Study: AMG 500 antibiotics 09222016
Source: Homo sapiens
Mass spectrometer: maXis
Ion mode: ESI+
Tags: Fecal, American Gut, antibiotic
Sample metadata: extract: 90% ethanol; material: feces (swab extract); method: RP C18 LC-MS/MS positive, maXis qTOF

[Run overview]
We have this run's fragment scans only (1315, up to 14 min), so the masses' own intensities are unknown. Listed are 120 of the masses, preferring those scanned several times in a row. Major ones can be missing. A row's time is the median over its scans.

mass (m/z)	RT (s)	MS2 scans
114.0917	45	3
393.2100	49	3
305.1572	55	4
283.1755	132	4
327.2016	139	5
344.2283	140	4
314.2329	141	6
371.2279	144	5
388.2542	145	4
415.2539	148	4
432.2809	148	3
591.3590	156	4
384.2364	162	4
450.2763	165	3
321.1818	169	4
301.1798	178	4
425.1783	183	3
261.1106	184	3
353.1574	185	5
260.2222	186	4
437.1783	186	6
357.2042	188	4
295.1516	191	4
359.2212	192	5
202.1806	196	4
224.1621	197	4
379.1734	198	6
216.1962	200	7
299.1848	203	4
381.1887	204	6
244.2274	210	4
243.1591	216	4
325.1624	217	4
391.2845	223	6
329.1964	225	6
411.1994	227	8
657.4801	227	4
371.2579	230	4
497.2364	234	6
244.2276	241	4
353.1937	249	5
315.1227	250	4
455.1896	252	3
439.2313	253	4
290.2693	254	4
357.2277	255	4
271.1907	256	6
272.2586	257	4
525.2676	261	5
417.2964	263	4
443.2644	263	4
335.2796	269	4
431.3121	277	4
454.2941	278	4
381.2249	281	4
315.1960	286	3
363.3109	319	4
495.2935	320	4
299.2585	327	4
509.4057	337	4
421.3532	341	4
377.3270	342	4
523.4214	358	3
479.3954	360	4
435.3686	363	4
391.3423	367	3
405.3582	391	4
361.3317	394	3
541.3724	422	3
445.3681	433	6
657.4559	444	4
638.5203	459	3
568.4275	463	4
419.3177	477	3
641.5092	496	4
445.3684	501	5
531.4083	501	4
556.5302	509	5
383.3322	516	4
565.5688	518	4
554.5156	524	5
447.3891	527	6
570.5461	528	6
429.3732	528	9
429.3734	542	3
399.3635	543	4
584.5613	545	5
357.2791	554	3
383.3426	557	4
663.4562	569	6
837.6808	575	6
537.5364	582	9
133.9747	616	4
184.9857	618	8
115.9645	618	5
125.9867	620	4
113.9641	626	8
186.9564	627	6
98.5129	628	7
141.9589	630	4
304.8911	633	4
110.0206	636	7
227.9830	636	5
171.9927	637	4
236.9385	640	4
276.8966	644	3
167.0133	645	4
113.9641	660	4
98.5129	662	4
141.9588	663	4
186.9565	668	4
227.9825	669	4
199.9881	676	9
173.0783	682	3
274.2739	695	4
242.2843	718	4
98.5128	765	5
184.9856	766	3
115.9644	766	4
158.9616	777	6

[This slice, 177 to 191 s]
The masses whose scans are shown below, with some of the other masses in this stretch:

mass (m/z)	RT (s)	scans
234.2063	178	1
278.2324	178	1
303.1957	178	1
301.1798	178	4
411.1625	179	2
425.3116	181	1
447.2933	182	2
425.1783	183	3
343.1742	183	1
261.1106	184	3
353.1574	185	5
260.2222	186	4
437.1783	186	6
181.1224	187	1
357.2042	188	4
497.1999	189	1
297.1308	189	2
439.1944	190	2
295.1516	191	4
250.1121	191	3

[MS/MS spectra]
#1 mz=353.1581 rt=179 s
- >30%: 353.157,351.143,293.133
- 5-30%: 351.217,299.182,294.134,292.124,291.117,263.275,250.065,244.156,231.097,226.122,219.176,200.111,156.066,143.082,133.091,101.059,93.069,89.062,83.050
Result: Ion formula probably C16H26NaO7+. This scan alone may not settle the call.

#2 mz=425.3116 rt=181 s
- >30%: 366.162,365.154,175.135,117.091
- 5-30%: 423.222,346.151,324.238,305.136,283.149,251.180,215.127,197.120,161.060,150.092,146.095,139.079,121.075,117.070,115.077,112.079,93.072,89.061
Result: [M+H]+ of C21H44O8; best candidate, uncertain: PPG (7), CC(O)COC(C)COC(C)COC(C)COC(C)COC(C)COC(C)CO.

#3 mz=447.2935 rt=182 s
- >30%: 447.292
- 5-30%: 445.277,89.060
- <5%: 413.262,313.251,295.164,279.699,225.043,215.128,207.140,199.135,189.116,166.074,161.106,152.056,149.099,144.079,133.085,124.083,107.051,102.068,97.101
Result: Appears at about the same time as scan 2, and together they fit one molecule, C21H44O8, as [M+H]+ there and [M+Na]+ here. That would make the ion C21H44NaO8+.

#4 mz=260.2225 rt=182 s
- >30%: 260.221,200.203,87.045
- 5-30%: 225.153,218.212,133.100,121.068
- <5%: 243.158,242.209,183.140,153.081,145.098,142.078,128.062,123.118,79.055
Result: Ion formula probably C14H30NO3+. This scan alone may not settle the call.

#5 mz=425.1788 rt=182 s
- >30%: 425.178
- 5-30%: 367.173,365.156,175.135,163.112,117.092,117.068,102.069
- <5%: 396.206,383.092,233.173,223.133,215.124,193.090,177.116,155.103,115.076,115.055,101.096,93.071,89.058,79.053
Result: Ion formula probably C19H30NaO9+. This scan alone may not settle the call. Confidence 0.69.
Fragment ions: 79.053 C6H7+ | 93.071 C7H9+ | 101.096 C6H13O+ | 115.055 C9H7+ | 115.076 C6H11O2+ | 117.092 C6H13O2+ | 163.112 C11H15O+ | 215.124 C9H20NaO4+ | 223.133 C13H19O3+ | 365.156 C17H26NaO7+ (C2H4O2 lost) | 425.178 C19H30NaO9+ (precursor)

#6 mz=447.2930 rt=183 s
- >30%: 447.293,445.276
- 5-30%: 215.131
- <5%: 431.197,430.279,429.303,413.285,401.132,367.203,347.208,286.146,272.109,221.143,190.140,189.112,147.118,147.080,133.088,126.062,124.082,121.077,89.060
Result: Appears at about the same time as scan 2, and together they fit one molecule, C21H44O8, as [M+H]+ there and [M+Na]+ here. So this ion is probably C21H44NaO8+.

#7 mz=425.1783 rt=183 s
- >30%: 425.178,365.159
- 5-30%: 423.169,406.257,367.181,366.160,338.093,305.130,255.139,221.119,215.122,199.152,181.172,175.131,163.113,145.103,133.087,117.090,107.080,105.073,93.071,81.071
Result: Ion formula probably C19H30NaO9+. This scan alone may not settle the call.

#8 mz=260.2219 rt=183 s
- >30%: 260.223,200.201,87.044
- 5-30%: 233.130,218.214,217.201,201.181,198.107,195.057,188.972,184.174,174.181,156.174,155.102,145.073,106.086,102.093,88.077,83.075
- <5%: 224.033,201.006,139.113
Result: Ion formula probably C14H30NO3+.

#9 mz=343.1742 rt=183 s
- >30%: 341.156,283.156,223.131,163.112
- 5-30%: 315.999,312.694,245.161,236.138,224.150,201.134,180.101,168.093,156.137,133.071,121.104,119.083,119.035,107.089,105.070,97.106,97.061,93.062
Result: Ion formula probably C17H27O7+.

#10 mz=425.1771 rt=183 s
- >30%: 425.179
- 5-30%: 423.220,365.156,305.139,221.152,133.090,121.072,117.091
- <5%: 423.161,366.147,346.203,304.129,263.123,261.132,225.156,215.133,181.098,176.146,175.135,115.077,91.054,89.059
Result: Ion formula probably C19H30NaO9+. This scan alone may not settle the call. Confidence 0.70.
Fragment ions: 91.054 C7H7+ | 117.091 C6H13O2+ | 221.152 C12H22NaO2+ | 305.139 C17H21O5+ | 365.156 C17H26NaO7+ (C2H4O2 lost) | 425.179 C19H30NaO9+ (precursor)

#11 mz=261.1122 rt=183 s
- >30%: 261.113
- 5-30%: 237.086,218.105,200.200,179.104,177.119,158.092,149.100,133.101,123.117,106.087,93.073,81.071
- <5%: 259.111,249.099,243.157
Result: Ion formula probably C15H17O4+. This scan alone may not settle the call.

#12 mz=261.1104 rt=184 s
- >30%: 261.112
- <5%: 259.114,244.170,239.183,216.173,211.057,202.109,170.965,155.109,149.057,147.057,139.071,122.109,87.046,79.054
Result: Ion formula probably C13H18NaO4+. This scan alone may not settle the call.

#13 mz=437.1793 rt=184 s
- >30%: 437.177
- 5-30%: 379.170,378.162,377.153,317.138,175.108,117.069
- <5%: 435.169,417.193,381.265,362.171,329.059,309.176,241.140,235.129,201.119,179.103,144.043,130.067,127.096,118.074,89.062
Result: Ion formula probably C20H30NaO9+. This scan alone may not settle the call.

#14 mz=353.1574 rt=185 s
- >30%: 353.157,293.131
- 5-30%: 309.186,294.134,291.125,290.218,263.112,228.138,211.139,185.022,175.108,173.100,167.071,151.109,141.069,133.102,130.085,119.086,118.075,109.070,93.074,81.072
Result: Ion formula probably C16H26NaO7+.

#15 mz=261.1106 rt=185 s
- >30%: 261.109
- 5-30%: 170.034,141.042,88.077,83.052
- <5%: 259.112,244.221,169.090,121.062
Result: Ion formula probably C13H18NaO4+. This scan alone may not settle the call.

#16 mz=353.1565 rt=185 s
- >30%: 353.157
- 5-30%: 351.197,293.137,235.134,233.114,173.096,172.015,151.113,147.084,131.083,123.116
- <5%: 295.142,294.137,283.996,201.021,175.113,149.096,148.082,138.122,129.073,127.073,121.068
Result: Ion formula probably C16H26NaO7+. Confidence 0.78.
Fragment ions: 123.116 C9H15+ | 127.073 C5H12NaO2+ | 149.096 C10H13O+ | 151.113 C10H15O+ | 173.096 C12H13O+ | 175.113 C12H15O+ | 233.114 C12H18NaO3+ | 235.134 C14H19O3+ | 293.137 C14H22NaO5+ (C2H4O2 lost) | 353.157 C16H26NaO7+ (precursor)

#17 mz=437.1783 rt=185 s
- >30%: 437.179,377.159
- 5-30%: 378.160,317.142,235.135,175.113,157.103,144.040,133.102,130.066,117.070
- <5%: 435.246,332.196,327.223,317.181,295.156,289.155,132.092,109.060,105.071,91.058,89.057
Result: Ion formula probably C20H30NaO9+. Confidence 0.82.
Fragment ions: 105.071 C8H9+ | 117.070 C9H9+ | 133.102 C10H13+ | 295.156 C16H23O5+ | 377.159 C18H26NaO7+ (C2H4O2 lost) | 437.179 C20H30NaO9+ (precursor)

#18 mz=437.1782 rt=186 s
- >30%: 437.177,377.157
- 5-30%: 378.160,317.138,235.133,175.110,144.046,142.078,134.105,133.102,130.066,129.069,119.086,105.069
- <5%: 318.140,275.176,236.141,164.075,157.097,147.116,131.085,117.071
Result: Likely formula C20H30O9 ([M+Na]+, ion C20H30NaO9+). Confidence 0.95. Likely class: Carboxylic acids and derivatives.
Possible structures for C20H30O9 [M+Na]+ (probability): 11% C=C(CCOC(C)=O)CC1CC(OC(C)=O)C(OC(C)=O)C(CCOC(C)=O)O1 | 9% CC(=O)OC(C)CC(CC(CC1CC2CC(CC(=O)O2)O1)OC(C)=O)OC(C)=O (in silico) | 5% CC(=O)OC(C)CC(CC(CC1CC(OC(C)=O)C=CO1)OC(C)=O)OC(C)=O (in silico) | 4% C=CC(CC(COC(C)=O)OC(C)=O)OC(C=C)CC(COC(C)=O)OC(C)=O | 71% other
Fragment ions: 117.071 C9H9+ | 119.086 C9H11+ | 131.085 C10H11+ | 133.102 C10H13+ | 142.078 C11H10+• | 175.110 C10H16NaO+ | 235.133 C14H19O3+ | 377.157 C18H26NaO7+ (C2H4O2 lost) | 437.177 C20H30NaO9+ (precursor)

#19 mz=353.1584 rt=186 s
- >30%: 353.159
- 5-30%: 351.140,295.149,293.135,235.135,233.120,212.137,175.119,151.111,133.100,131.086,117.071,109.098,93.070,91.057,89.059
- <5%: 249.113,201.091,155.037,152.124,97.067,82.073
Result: Ion formula probably C16H26NaO7+. This scan alone may not settle the call. Confidence 0.77.
Fragment ions: 89.059 C4H9O2+ | 93.070 C7H9+ | 131.086 C10H11+ | 151.111 C10H15O+ | 201.091 C13H13O2+ | 235.135 C14H19O3+ | 249.113 C14H17O4+ | 293.135 C14H22NaO5+ (C2H4O2 lost) | 353.159 C16H26NaO7+ (precursor)

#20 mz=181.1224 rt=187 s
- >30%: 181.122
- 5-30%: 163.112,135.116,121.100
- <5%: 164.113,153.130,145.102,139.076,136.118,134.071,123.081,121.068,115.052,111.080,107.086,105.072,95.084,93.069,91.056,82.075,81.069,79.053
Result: [M+H]+ of C11H16O2, probably Dihydroactinidiolide, CC1(C)CCCC2(C)OC(=O)C=C12. Confidence 0.82. Likely class: Benzofurans.
Possible structures for C11H16O2 [M+H]+ (probability): 82% Dihydroactinidiolide, CC1(C)CCCC2(C)OC(=O)C=C12 | 18% other
Fragment ions: 81.069 C6H9+ | 93.069 C7H9+ (C4H8O2 lost) | 107.086 C8H11+ (C3H6O2 lost) | 111.080 C7H11O+ (C4H6O lost) | 121.100 C9H13+ (C2H4O2 lost) | 123.081 C8H11O+ (C3H6O lost) | 135.116 C10H15+ (CH2O2 lost) | 139.076 C8H11O2+ (C3H6 lost) | 145.102 C11H13+ (2 H2O lost) | 163.112 C11H15O+ (H2O lost) | 181.122 C11H17O2+ (precursor)

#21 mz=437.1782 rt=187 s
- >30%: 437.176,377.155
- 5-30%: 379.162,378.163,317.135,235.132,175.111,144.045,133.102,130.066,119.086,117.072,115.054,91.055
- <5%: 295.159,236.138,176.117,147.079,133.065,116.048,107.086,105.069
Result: Likely formula C20H30O9 ([M+Na]+, ion C20H30NaO9+). Confidence 0.96. Likely class: Carboxylic acids and derivatives.
Possible structures for C20H30O9 [M+Na]+ (probability): 11% C=C(CCOC(C)=O)CC1CC(OC(C)=O)C(OC(C)=O)C(CCOC(C)=O)O1 | 9% CC(=O)OC(C)CC(CC(CC1CC2CC(CC(=O)O2)O1)OC(C)=O)OC(C)=O (in silico) | 5% CC(=O)OC(C)CC(CC(CC1CC(OC(C)=O)C=CO1)OC(C)=O)OC(C)=O (in silico) | 4% C=CC(CC(COC(C)=O)OC(C)=O)OC(C=C)CC(COC(C)=O)OC(C)=O | 71% other
Fragment ions: 91.055 C7H7+ | 105.069 C8H9+ | 107.086 C8H11+ | 115.054 C9H7+ | 119.086 C9H11+ | 133.065 C9H9O+ | 133.102 C10H13+ | 147.079 C8H12NaO+ | 175.111 C12H15O+ | 317.135 C16H22NaO5+ | 377.155 C18H26NaO7+ (C2H4O2 lost) | 378.163 C18H27NaO7+• | 437.176 C20H30NaO9+ (precursor)

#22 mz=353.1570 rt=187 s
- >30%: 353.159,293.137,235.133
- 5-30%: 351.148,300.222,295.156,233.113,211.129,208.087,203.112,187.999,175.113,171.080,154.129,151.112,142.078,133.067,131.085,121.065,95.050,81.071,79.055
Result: Ion formula probably C16H26NaO7+. Confidence 0.71.
Fragment ions: 79.055 C6H7+ | 95.050 C6H7O+ | 121.065 C8H9O+ | 131.085 C10H11+ | 142.078 C11H10+• | 151.112 C10H15O+ | 171.080 C12H11O+ | 175.113 C12H15O+ | 211.129 C10H20NaO3+ | 235.133 C14H19O3+ | 293.137 C14H22NaO5+ (C2H4O2 lost) | 295.156 C16H23O5+ | 353.159 C16H26NaO7+ (precursor)

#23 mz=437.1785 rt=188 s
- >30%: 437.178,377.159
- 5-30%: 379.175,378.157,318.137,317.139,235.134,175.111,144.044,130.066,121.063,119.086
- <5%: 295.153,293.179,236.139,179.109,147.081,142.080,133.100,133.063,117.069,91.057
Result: Likely formula C20H30O9 ([M+Na]+, ion C20H30NaO9+). Confidence 0.95. Likely class: Carboxylic acids and derivatives.
Possible structures for C20H30O9 [M+Na]+ (probability): 11% C=C(CCOC(C)=O)CC1CC(OC(C)=O)C(OC(C)=O)C(CCOC(C)=O)O1 | 9% CC(=O)OC(C)CC(CC(CC1CC2CC(CC(=O)O2)O1)OC(C)=O)OC(C)=O (in silico) | 5% CC(=O)OC(C)CC(CC(CC1CC(OC(C)=O)C=CO1)OC(C)=O)OC(C)=O (in silico) | 4% C=CC(CC(COC(C)=O)OC(C)=O)OC(C=C)CC(COC(C)=O)OC(C)=O | 71% other
Fragment ions: 119.086 C9H11+ | 121.063 C6H10NaO+ | 133.063 C7H10NaO+ | 147.081 C10H11O+ | 175.111 C12H15O+ | 235.134 C14H19O3+ | 317.139 C18H21O5+ | 437.178 C20H30NaO9+ (precursor)

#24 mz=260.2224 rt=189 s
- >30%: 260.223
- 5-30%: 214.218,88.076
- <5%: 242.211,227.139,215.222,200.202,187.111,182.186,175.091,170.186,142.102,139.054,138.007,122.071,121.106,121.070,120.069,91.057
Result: Likely formula C14H29NO3 ([M+H]+, ion C14H30NO3+). Confidence 0.96. Likely class: Carboxylic acids and derivatives.
Possible structures for C14H29NO3 [M+H]+ (probability): 6% CCCCCCCCCCNC(C(=O)O)C(C)O | 4% CCCCCCCCCCN(CCO)CC(=O)O (in silico) | 90% other
Fragment ions: 88.076 C4H10NO+ | 200.202 C12H26NO+ (C2H4O2 lost) | 214.218 C13H28NO+ (CH2O2 lost) | 242.211 C14H28NO2+ (H2O lost) | 260.223 C14H30NO3+ (precursor)

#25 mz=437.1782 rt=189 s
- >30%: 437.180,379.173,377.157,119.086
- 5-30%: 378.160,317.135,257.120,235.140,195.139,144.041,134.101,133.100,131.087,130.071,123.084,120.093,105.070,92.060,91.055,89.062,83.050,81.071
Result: Ion formula probably C20H30NaO9+. Confidence 0.69.
Fragment ions: 83.050 C5H7O+ | 91.055 C7H7+ | 105.070 C8H9+ | 119.086 C9H11+ | 120.093 C9H12+• | 195.139 C12H19O2+ | 317.135 C16H22NaO5+ | 377.157 C18H26NaO7+ (C2H4O2 lost) | 437.180 C20H30NaO9+ (precursor)

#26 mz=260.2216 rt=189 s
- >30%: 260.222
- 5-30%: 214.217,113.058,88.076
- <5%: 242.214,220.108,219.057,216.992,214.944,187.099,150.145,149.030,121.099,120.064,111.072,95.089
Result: Likely formula C14H29NO3 ([M+H]+, ion C14H30NO3+).

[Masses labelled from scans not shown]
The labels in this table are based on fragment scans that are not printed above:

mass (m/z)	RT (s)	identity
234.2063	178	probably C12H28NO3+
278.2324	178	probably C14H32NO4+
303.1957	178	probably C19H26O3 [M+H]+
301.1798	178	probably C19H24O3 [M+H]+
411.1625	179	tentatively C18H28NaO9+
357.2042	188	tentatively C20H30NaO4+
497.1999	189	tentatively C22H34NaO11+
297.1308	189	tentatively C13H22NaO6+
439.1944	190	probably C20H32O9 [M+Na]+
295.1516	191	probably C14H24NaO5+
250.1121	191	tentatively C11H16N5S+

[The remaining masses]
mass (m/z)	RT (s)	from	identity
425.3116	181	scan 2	tentatively PPG (7), C21H44O8 [M+H]+, usually a lab contaminant
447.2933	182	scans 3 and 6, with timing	probably [M+Na]+ of the molecule that gives 425.3116 (tentatively PPG (7)), usually a lab contaminant
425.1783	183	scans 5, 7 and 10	tentatively C19H30NaO9+
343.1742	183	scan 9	tentatively C17H27O7+
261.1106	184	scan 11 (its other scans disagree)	tentatively C15H17O4+
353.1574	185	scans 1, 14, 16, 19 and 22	tentatively C16H26NaO7+
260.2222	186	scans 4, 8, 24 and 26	probably C14H29NO3 [M+H]+
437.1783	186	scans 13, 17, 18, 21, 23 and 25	probably C20H30O9 [M+Na]+
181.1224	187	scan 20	likely Dihydroactinidiolide, C11H16O2 [M+H]+

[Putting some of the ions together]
- At 181 s, 2 masses probably come from one molecule, tentatively PPG (7) (C21H44O8), usually a lab contaminant: 425.3116 [M+H]+ and 447.2933 [M+Na]+.